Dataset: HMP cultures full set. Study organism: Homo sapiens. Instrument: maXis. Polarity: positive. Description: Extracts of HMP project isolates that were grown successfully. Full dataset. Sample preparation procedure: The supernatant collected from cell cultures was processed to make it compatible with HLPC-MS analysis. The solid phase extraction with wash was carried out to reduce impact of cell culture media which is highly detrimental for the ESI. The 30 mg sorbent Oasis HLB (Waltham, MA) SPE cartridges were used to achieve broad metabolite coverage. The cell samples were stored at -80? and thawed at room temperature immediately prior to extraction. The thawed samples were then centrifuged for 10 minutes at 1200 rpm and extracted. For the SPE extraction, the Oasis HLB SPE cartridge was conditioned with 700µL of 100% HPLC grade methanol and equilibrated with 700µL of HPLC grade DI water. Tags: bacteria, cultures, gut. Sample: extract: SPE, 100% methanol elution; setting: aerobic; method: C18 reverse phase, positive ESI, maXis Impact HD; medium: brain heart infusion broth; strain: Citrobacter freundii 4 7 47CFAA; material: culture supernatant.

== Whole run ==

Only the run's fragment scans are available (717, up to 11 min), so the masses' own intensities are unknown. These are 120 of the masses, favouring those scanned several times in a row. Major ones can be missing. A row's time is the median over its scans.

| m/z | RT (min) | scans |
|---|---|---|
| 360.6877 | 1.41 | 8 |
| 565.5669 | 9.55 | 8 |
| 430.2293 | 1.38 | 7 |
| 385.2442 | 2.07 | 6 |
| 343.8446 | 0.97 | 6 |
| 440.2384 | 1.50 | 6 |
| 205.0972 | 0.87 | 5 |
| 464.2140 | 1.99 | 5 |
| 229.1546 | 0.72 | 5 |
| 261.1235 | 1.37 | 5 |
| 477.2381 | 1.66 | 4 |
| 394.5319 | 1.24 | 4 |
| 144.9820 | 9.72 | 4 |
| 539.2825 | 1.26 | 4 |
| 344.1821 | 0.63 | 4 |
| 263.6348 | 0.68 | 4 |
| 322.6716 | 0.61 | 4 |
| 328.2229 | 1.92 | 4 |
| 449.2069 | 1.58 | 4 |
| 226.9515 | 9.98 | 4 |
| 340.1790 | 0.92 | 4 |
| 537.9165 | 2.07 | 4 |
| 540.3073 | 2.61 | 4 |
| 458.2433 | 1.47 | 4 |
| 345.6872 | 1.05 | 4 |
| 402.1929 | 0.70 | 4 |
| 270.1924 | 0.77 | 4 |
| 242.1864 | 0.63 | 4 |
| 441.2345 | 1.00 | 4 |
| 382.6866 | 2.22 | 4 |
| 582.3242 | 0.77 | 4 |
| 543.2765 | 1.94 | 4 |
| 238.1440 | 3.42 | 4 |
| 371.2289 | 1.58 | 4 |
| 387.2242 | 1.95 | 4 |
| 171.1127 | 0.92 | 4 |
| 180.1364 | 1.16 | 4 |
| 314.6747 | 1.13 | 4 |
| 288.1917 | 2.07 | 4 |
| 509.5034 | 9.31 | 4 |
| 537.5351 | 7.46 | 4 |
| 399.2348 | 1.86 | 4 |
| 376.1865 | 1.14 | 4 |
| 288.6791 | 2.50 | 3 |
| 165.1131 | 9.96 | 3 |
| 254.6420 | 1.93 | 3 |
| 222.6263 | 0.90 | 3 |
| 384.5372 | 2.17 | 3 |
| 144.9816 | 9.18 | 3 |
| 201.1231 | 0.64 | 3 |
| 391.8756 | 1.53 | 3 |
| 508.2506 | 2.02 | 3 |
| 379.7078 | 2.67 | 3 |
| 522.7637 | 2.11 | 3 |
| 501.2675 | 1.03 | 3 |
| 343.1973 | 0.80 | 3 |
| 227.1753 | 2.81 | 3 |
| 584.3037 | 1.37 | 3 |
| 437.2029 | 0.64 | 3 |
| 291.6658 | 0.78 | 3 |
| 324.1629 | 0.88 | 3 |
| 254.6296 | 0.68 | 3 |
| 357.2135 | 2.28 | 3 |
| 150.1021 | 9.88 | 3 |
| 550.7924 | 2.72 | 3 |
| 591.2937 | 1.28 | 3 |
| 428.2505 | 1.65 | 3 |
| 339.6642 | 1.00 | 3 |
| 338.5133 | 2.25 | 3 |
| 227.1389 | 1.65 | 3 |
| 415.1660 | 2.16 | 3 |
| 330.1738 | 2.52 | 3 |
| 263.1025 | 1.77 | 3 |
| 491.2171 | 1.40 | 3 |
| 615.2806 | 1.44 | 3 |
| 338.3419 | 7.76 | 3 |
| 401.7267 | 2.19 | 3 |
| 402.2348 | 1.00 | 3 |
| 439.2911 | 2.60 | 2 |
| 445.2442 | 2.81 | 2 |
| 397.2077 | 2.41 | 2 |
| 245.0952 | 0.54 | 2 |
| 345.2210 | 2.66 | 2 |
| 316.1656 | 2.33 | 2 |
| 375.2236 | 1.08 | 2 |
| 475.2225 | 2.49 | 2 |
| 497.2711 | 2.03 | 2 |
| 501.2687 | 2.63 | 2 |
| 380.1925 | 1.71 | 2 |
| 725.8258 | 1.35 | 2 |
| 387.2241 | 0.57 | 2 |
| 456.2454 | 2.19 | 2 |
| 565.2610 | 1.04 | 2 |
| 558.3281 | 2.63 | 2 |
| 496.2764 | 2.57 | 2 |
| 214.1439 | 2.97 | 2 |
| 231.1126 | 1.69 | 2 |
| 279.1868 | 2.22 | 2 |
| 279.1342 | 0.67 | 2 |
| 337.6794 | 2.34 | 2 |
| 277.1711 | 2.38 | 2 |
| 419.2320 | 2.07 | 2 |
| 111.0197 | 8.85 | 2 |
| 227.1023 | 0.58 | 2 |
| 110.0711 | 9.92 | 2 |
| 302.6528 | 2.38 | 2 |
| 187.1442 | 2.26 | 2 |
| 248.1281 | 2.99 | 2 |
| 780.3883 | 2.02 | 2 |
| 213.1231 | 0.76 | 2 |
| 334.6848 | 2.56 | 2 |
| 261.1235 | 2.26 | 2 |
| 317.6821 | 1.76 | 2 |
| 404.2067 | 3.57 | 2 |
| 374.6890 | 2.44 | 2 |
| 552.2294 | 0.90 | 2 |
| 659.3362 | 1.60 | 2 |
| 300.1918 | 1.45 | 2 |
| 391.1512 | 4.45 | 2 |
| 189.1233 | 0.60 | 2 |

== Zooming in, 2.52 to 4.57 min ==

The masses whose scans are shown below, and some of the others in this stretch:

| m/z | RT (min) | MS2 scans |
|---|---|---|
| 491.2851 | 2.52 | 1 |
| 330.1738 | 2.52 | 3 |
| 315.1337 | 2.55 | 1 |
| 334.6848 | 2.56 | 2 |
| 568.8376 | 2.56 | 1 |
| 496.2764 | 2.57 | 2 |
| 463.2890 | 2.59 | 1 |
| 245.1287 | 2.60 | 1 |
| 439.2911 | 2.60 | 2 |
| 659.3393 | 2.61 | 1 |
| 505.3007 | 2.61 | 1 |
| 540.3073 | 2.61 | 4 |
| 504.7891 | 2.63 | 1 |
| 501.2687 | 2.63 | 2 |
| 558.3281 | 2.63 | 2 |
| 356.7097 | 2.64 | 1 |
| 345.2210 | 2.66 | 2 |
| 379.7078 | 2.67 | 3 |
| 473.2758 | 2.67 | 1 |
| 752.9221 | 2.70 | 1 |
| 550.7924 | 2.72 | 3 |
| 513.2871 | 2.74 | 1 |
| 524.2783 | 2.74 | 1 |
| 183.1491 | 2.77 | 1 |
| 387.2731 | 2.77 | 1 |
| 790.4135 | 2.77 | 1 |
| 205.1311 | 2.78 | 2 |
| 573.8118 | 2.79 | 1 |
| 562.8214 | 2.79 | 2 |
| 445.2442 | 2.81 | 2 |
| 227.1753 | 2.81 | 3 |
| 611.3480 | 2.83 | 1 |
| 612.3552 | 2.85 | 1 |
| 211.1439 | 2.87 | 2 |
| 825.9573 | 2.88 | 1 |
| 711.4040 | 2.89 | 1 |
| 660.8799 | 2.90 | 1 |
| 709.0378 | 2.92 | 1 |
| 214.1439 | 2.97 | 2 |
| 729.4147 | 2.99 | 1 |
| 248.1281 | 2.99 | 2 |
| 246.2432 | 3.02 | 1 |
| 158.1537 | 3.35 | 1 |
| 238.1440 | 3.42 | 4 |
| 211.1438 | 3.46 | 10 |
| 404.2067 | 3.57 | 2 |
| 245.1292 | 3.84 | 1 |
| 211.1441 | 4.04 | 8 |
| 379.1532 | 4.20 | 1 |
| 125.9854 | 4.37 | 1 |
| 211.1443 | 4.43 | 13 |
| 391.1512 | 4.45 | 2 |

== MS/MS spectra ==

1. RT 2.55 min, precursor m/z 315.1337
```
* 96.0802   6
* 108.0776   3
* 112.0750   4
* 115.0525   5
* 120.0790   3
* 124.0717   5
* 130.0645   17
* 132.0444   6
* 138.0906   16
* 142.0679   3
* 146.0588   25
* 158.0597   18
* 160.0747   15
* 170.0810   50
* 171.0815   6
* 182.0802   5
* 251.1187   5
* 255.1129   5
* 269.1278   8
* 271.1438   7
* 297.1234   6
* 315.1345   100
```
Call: Likely formula C17H18N2O4 ([M+H]+, ion C17H19N2O4+). Confidence 0.78.
Annotated peaks:
315.1345 = C17H19N2O4+ precursor
297.1234 = C17H17N2O3+ loss of H2O
271.1438 = C16H19N2O2+ loss of CO2
269.1278 = C16H17N2O2+ loss of CH2O2
255.1129 = C15H15N2O2+ loss of C2H4O2
251.1187 = C16H15N2O+ loss of CH2O2 + H2O
182.0802 = C9H12NO3+ loss of C8H7NO
170.0810 = C8H12NO3+ loss of C9H7NO
160.0747 = C10H10NO+ loss of C7H9NO3
158.0597 = C10H8NO+ loss of C7H11NO3
146.0588 = C9H8NO+ loss of C8H11NO3
138.0906 = C8H12NO+ loss of C9H7NO3
132.0444 = C8H6NO+ loss of C9H13NO3
130.0645 = C9H8N+ loss of C8H11NO4
112.0750 = C6H10NO+
96.0802 = C6H10N+

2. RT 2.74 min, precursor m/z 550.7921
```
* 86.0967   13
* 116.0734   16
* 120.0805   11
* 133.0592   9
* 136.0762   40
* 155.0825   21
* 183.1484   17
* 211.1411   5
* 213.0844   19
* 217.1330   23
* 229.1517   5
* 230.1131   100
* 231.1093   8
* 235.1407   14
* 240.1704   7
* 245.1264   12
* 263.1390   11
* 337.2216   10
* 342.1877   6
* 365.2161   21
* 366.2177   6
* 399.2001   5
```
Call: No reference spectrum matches. Formula: undetermined. Fragments with one fitting formula: 136.0762 C8H10NO+, 120.0805 C8H10N+, 86.0967 C5H12N+.

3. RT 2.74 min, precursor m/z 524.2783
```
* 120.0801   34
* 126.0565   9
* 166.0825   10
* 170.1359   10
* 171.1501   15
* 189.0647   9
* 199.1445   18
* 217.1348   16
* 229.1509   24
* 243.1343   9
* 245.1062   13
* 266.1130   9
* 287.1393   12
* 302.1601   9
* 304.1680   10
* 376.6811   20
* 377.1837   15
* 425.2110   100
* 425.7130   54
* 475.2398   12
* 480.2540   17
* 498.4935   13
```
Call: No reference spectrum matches. Formula: undetermined. Fragments with one fitting formula: 120.0801 C8H10N+.

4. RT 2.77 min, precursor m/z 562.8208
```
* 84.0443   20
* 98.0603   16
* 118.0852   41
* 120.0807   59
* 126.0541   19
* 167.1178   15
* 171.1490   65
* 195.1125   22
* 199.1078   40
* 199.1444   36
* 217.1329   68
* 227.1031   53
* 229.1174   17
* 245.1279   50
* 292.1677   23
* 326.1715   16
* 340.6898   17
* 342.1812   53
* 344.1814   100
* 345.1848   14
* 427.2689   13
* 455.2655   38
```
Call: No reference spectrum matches. Formula: undetermined. Fragments with one fitting formula: 120.0807 C8H10N+, 118.0852 C5H12NO2+, 98.0603 C5H8NO+, 84.0443 C4H6NO+.

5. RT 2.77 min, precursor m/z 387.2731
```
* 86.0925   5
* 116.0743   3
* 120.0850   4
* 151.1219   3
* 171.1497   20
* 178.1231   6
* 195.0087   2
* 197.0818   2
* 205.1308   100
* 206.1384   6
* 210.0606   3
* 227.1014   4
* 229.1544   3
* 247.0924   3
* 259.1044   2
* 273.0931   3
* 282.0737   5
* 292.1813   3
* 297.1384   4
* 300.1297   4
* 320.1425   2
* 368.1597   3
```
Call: Ion formula C20H36N4NaO2+; adduct and structure open. A better scan would help confirm this. Confidence 0.96.
Annotated peaks:
205.1308 = C10H18N2NaO+ loss of C10H18N2O
178.1231 = C11H16NO+
171.1497 = C9H19N2O+

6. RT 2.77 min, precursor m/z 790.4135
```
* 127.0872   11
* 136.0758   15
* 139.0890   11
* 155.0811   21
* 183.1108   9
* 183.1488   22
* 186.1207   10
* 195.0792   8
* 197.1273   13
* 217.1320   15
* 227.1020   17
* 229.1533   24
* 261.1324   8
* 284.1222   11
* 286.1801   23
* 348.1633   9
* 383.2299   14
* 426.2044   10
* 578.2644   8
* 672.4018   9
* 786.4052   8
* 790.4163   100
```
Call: Tentatively CCC(C)C(NC(=O)C1CCCN1C(=O)CNC(=O)C1CCCN1C(=O)C(Cc1ccccc1)NC(=O)C1CCCN1C(=O)C(N)Cc1ccc(O)cc1)C(=O)O or a related isomer (C41H55N7O9, [M+H]+). Confidence 0.68.
Annotated peaks:
790.4163 = C41H56N7O9+ precursor
229.1533 = C11H21N2O3+
217.1320 = C13H17N2O+
197.1273 = C10H17N2O2+
195.0792 = C14H11O+
183.1488 = C10H19N2O+
155.0811 = C7H11N2O2+
136.0758 = C8H10NO+
127.0872 = C6H11N2O+

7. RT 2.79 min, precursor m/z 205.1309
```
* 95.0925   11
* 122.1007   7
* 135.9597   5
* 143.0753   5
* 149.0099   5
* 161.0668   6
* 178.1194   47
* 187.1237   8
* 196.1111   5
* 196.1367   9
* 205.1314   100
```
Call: Ion formula C10H18N2NaO+; adduct and structure open. A better scan would help confirm this. Confidence 0.91.
Annotated peaks:
205.1314 = C10H18N2NaO+ precursor
178.1194 = C9H17NNaO+ loss of HCN
161.0668 = C7H10N2NaO+ loss of C3H8

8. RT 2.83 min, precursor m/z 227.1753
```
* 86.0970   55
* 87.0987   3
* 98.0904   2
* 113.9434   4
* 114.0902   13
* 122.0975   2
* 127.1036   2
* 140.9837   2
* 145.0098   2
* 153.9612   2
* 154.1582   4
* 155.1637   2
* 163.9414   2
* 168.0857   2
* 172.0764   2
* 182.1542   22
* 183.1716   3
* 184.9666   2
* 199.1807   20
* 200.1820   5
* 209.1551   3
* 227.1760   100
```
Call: Likely formula C12H22N2O2 ([M+H]+, ion C12H23N2O2+). Confidence 0.91. Likely class: Carboxylic acids and derivatives. A better scan would help confirm this.
Annotated peaks:
227.1760 = C12H23N2O2+ precursor
199.1807 = C11H23N2O+ loss of CO
182.1542 = C11H20NO+ loss of CH3NO
154.1582 = C10H20N+ loss of C2H3NO2
114.0902 = C6H12NO+ loss of C6H11NO
86.0970 = C5H12N+ loss of C7H11NO2
Ranked candidates for C12H22N2O2 [M+H]+:
Cyclo(L-leucyl-leucyl), CC(C)CC1NC(=O)C(CC(C)C)NC1=O, p=0.30
Cyclo-(Leu-Ile), CCC(C)C1N=C(O)C(CC(C)C)N=C1O, p=0.09
cyclo(L-isoleucyl-isoleucyl), CCC(C)C1NC(=O)C(C(C)CC)NC1=O, p=0.05
none of these, p=0.56

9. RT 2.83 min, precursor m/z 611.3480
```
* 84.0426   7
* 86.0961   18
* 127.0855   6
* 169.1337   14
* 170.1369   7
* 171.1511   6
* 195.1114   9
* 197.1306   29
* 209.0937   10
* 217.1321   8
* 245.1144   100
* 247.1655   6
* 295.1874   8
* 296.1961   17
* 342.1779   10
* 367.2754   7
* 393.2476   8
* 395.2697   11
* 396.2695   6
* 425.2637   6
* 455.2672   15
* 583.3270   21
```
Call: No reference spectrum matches. Formula: undetermined. Fragments with one fitting formula: 169.1337 C9H17N2O+, 86.0961 C5H12N+.

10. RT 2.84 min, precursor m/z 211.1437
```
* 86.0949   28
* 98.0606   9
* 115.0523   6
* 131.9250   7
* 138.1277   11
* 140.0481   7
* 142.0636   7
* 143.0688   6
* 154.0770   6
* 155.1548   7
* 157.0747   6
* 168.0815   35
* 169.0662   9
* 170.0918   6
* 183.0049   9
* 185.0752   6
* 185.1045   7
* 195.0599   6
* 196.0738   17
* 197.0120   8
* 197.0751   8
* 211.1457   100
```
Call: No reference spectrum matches. Formula: undetermined. Fragments with one fitting formula: 155.1548 C9H19N2+, 138.1277 C9H16N+, 98.0606 C5H8NO+, 86.0949 C5H12N+.

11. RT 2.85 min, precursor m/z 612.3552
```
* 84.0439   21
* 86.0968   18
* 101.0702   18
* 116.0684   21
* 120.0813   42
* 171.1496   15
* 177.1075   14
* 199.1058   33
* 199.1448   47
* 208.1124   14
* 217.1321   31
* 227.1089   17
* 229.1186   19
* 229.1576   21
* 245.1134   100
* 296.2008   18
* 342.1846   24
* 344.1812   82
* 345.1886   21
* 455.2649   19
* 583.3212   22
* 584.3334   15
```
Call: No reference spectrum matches. Formula: undetermined. Fragments with one fitting formula: 171.1496 C9H19N2O+, 120.0813 C8H10N+, 101.0702 C4H9N2O+, 86.0968 C5H12N+, 84.0439 C4H6NO+.

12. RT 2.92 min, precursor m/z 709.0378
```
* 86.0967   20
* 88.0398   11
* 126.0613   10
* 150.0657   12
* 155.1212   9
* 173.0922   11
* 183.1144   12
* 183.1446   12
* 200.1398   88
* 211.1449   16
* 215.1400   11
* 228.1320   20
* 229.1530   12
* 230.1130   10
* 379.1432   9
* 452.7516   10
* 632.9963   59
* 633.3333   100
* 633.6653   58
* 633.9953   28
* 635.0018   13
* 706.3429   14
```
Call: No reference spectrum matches. Formula: undetermined. Fragments with one fitting formula: 88.0398 C3H6NO2+, 86.0967 C5H12N+.

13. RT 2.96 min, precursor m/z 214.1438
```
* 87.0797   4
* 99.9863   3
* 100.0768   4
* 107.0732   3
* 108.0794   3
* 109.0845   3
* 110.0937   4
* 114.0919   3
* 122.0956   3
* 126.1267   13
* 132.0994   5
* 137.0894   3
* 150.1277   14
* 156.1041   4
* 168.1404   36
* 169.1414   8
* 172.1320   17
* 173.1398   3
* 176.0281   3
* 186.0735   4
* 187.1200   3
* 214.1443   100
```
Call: Likely formula C11H19NO3 ([M+H]+, ion C11H20NO3+).

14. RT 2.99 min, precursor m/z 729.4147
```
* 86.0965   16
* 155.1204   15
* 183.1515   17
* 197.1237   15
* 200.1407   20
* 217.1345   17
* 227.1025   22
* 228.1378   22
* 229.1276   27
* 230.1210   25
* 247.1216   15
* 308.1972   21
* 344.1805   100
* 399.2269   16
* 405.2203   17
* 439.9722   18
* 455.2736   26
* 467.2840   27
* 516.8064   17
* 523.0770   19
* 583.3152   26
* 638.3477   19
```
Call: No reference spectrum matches. Formula: undetermined. Losses from the precursor: C3H9NO2 to 638.3477. Fragments with one fitting formula: 86.0965 C5H12N+.

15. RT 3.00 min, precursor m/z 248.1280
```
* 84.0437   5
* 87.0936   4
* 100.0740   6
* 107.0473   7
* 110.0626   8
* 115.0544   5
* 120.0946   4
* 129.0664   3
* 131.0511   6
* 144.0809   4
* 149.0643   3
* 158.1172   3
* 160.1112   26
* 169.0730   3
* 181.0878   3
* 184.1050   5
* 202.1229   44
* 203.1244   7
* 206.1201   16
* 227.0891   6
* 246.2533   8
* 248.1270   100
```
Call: Likely formula C14H17NO3 ([M+H]+, ion C14H18NO3+). Confidence 0.85.
Annotated peaks:
248.1270 = C14H18NO3+ precursor
202.1229 = C13H16NO+ loss of CH2O2
160.1112 = C11H14N+ loss of C3H4O3
144.0809 = C10H10N+ loss of C4H8O3
115.0544 = C9H7+ loss of C5H11NO3
84.0437 = C4H6NO+ loss of C10H12O2

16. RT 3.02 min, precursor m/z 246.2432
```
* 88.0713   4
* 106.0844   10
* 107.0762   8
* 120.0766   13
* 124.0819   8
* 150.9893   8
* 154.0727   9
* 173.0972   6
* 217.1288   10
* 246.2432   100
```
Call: Best ion formula, uncertain: C14H32NO2+.

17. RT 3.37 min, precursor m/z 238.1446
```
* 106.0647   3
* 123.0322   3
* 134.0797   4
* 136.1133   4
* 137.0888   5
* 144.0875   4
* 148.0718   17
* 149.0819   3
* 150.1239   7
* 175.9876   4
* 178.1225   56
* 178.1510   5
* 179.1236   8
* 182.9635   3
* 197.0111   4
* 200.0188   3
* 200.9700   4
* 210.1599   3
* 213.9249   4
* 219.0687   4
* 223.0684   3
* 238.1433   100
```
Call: Likely formula C13H19NO3 ([M+H]+, ion C13H20NO3+). A better scan would help confirm this. Confidence 0.77.
Annotated peaks:
238.1433 = C13H20NO3+ precursor
178.1225 = C11H16NO+ loss of C2H4O2
134.0797 = C5H12NO3+ loss of C8H8
106.0647 = C7H8N+ loss of C6H12O3

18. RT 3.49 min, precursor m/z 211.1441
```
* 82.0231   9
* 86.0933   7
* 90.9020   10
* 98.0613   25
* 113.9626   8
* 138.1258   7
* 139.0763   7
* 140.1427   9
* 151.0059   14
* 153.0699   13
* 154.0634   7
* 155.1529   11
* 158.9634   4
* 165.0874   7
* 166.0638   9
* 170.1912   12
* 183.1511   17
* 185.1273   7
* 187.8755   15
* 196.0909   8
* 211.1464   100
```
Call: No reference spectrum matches. Formula: undetermined. Fragments with one fitting formula: 155.1529 C9H19N2+, 140.1427 C9H18N+.

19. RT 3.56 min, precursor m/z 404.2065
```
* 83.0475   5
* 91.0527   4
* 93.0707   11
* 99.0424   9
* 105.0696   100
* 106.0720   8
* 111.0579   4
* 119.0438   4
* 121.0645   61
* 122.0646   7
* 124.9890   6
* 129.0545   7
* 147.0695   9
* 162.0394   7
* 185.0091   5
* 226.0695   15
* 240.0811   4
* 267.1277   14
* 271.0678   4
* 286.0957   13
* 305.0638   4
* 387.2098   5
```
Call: Best ion formula, uncertain: C23H26N5O2+. A better scan would help confirm this. Confidence 0.79.
Annotated peaks:
286.0957 = C18H12N3O+ loss of C5H14N2O
162.0394 = C6H4N5O+
121.0645 = C8H9O+
105.0696 = C8H9+
93.0707 = C7H9+
91.0527 = C7H7+

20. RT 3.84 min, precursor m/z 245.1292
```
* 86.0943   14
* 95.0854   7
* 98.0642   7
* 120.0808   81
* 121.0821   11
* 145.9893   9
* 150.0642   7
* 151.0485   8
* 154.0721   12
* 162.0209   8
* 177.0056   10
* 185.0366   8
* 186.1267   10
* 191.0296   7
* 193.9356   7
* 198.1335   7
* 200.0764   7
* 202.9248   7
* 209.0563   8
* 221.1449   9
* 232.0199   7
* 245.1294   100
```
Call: Likely formula C14H16N2O2 ([M+H]+, ion C14H17N2O2+). Confidence 0.82.
Annotated peaks:
245.1294 = C14H17N2O2+ precursor
186.1267 = C13H16N+ loss of CHNO2
154.0721 = C7H10N2O2+•
151.0485 = C7H7N2O2+ loss of C7H10
120.0808 = C8H10N+ loss of C6H7NO2
95.0854 = C7H11+ loss of C7H6N2O2
Ranked candidates for C14H16N2O2 [M+H]+:
cyclo(L-Phe-D-Pro), O=C1NC(Cc2ccccc2)C(=O)N2CCCC12, p=0.34
none of these, p=0.66

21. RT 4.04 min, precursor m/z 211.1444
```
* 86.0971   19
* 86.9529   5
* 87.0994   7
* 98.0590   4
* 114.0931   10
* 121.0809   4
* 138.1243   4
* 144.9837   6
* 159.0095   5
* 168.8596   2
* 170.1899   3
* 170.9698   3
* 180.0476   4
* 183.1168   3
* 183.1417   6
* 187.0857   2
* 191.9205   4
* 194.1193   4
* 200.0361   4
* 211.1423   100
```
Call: Likely formula C11H18N2O2 ([M+H]+, ion C11H19N2O2+).

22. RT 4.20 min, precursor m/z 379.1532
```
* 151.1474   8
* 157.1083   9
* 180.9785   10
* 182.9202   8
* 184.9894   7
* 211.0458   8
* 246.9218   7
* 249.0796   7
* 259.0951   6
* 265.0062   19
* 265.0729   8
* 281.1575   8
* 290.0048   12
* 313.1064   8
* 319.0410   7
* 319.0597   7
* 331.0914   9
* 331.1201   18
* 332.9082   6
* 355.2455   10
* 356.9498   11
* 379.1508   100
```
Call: Best ion formula, uncertain: C21H24NaO5+. A better scan would help confirm this.

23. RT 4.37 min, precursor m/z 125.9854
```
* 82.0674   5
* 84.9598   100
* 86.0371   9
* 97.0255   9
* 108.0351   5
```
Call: Likely calcium adduct ion: CaC3H4NO2+. A better scan would help confirm this. Confidence 0.76.

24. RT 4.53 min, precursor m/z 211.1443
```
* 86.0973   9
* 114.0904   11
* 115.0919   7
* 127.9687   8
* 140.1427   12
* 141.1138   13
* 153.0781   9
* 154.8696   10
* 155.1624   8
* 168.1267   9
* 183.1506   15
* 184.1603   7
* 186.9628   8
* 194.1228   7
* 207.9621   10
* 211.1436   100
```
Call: Best ion formula, uncertain: C11H19N2O2+.

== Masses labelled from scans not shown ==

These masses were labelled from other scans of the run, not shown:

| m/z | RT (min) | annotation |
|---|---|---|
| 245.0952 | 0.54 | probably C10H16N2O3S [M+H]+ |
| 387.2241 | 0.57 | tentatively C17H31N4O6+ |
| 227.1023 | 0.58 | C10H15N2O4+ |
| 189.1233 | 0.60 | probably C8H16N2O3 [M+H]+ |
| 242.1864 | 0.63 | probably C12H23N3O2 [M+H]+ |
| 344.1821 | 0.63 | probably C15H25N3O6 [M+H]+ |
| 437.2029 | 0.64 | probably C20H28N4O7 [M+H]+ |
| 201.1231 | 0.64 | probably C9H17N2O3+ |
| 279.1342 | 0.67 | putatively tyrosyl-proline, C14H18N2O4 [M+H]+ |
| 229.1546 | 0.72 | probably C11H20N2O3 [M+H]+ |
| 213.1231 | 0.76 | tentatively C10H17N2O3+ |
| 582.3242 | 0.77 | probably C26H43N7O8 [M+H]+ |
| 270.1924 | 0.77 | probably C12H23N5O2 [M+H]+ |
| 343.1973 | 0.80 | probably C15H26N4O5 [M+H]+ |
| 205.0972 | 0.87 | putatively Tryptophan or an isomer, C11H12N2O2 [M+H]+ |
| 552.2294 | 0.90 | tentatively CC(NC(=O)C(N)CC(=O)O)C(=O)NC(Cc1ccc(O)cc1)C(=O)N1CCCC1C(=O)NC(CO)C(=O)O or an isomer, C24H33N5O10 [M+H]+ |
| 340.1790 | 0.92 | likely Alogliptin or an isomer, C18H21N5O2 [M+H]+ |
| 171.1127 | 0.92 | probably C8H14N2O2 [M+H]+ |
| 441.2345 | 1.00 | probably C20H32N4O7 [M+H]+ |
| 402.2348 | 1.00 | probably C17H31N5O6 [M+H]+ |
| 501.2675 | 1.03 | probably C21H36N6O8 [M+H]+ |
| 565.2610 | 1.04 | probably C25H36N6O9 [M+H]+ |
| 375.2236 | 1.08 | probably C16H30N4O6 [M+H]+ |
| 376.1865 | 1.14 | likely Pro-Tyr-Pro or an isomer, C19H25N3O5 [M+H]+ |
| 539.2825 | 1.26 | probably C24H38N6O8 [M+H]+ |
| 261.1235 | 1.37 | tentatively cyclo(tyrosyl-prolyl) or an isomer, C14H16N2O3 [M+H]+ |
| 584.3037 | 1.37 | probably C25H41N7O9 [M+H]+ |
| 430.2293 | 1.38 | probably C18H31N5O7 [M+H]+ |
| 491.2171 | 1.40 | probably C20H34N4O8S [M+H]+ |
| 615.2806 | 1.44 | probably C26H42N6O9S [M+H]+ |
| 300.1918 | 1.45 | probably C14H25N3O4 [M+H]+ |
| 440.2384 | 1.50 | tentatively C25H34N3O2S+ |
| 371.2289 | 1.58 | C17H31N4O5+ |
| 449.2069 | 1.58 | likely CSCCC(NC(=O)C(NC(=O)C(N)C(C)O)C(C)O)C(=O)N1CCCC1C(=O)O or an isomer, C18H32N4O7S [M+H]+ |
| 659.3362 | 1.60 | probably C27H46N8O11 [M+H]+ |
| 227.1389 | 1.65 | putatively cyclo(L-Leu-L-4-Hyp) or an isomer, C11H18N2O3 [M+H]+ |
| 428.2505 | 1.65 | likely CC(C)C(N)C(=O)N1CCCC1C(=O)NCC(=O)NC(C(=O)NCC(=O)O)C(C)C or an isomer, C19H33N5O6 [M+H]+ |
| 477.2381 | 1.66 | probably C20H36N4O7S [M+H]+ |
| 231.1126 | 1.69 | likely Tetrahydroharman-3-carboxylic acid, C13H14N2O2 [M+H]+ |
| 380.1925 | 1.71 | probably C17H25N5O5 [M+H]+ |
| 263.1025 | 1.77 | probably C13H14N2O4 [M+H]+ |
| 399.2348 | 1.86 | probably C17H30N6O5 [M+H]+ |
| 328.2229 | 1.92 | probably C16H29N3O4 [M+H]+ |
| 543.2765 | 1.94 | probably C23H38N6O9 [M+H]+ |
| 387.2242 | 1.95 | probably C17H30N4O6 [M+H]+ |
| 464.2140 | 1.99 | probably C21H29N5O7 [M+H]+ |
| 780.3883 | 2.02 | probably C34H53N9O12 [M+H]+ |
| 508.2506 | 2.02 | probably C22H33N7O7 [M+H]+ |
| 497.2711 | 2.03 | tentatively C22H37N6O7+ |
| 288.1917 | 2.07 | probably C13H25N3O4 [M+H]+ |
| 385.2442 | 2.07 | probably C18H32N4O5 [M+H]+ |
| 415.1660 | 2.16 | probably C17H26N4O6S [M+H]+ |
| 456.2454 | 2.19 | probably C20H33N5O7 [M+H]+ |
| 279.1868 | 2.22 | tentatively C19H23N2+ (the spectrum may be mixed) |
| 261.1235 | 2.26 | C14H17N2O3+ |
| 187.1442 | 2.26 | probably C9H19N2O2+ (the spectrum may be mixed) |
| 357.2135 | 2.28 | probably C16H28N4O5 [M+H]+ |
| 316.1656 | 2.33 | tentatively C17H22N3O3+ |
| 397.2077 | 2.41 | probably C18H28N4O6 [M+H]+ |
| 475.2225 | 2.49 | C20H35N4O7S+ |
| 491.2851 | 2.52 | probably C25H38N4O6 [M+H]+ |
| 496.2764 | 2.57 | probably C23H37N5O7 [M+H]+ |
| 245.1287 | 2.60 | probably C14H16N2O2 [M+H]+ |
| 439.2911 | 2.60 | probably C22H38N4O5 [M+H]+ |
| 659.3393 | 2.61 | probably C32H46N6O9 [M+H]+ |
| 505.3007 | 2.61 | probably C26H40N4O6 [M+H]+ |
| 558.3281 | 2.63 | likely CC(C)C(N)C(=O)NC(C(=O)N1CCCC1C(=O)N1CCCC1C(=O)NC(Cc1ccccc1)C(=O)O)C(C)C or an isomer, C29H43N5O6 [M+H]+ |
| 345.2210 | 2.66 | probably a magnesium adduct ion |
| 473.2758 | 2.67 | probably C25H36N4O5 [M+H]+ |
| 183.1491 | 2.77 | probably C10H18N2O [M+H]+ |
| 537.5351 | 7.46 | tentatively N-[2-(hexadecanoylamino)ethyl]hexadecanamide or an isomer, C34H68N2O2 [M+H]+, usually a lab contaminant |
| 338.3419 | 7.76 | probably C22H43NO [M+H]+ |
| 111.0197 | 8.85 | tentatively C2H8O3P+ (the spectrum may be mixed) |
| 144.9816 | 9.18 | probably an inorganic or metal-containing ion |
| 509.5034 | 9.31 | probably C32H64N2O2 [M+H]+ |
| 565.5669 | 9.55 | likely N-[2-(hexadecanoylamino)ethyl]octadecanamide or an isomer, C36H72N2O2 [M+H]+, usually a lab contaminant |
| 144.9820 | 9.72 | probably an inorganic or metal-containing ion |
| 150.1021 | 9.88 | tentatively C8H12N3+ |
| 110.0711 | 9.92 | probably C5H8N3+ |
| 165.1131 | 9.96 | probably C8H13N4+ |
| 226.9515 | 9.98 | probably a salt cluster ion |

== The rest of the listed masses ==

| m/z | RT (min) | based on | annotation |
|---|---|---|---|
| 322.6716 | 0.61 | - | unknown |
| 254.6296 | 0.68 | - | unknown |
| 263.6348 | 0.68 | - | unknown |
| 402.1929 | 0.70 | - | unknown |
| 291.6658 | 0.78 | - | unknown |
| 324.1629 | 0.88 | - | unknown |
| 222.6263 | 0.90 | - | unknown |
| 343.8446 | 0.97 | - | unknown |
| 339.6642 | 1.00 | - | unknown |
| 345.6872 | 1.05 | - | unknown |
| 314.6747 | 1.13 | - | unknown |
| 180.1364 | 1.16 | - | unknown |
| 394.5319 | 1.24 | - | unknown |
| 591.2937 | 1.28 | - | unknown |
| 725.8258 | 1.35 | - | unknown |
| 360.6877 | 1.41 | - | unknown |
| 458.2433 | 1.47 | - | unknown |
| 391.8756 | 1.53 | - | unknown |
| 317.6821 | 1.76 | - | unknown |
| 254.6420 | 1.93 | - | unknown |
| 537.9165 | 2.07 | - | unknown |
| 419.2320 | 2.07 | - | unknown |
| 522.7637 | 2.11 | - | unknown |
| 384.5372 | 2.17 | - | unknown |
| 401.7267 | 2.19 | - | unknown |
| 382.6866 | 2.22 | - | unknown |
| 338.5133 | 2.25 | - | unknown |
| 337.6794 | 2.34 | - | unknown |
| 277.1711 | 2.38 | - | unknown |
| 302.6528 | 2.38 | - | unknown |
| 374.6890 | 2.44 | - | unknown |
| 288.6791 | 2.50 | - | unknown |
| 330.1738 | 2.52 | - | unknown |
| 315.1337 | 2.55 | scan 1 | probably C17H18N2O4 [M+H]+ |
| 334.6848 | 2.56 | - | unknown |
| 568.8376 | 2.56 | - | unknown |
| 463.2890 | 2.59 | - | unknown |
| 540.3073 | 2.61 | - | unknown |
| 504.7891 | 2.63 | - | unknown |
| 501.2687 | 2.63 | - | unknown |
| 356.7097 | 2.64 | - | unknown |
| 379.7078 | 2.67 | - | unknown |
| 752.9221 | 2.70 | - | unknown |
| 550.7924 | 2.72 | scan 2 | unknown |
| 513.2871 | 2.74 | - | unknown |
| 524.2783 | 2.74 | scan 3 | unknown |
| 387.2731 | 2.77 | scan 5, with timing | probably [2M+Na]+ of the molecule that gives 183.1491 (C10H18N2O) |
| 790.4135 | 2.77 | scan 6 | tentatively CCC(C)C(NC(=O)C1CCCN1C(=O)CNC(=O)C1CCCN1C(=O)C(Cc1ccccc1)NC(=O)C1CCCN1C(=O)C(N)Cc1ccc(O)cc1)C(=O)O or an isomer, C41H55N7O9 [M+H]+ |
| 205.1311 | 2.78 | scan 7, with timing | probably [M+Na]+ of the molecule that gives 183.1491 (C10H18N2O) |
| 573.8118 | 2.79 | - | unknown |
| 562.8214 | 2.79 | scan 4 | unknown |
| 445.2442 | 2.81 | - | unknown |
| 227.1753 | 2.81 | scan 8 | probably C12H22N2O2 [M+H]+ |
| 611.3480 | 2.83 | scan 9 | unknown |
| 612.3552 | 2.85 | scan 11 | unknown |
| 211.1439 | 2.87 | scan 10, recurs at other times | unknown (perhaps background, or a peak's tail) |
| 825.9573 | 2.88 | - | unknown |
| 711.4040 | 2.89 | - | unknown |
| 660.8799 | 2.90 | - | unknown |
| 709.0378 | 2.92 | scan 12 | unknown |
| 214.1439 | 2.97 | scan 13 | probably C11H19NO3 [M+H]+ |
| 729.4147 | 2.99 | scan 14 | unknown |
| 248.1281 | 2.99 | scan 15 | probably C14H17NO3 [M+H]+ |
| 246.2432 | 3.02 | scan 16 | tentatively C14H32NO2+ |
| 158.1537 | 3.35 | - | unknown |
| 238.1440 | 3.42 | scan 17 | probably C13H19NO3 [M+H]+ |
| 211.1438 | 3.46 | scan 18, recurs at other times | unknown (perhaps background, or a peak's tail) |
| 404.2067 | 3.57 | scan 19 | tentatively C23H26N5O2+ |
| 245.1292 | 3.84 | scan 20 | probably C14H16N2O2 [M+H]+ |
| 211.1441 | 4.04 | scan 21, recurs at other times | probably C11H18N2O2 [M+H]+ (perhaps background, or a peak's tail) |
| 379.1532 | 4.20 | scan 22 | tentatively C21H24NaO5+ |
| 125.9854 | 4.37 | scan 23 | probably a calcium adduct ion |
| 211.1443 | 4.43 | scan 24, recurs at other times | tentatively C11H19N2O2+ (perhaps background, or a peak's tail) |
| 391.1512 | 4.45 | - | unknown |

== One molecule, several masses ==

- At 2.77 min, 3 masses probably come from one molecule, C10H18N2O: 183.1491 [M+H]+, 205.1311 [M+Na]+ and 387.2731 [2M+Na]+.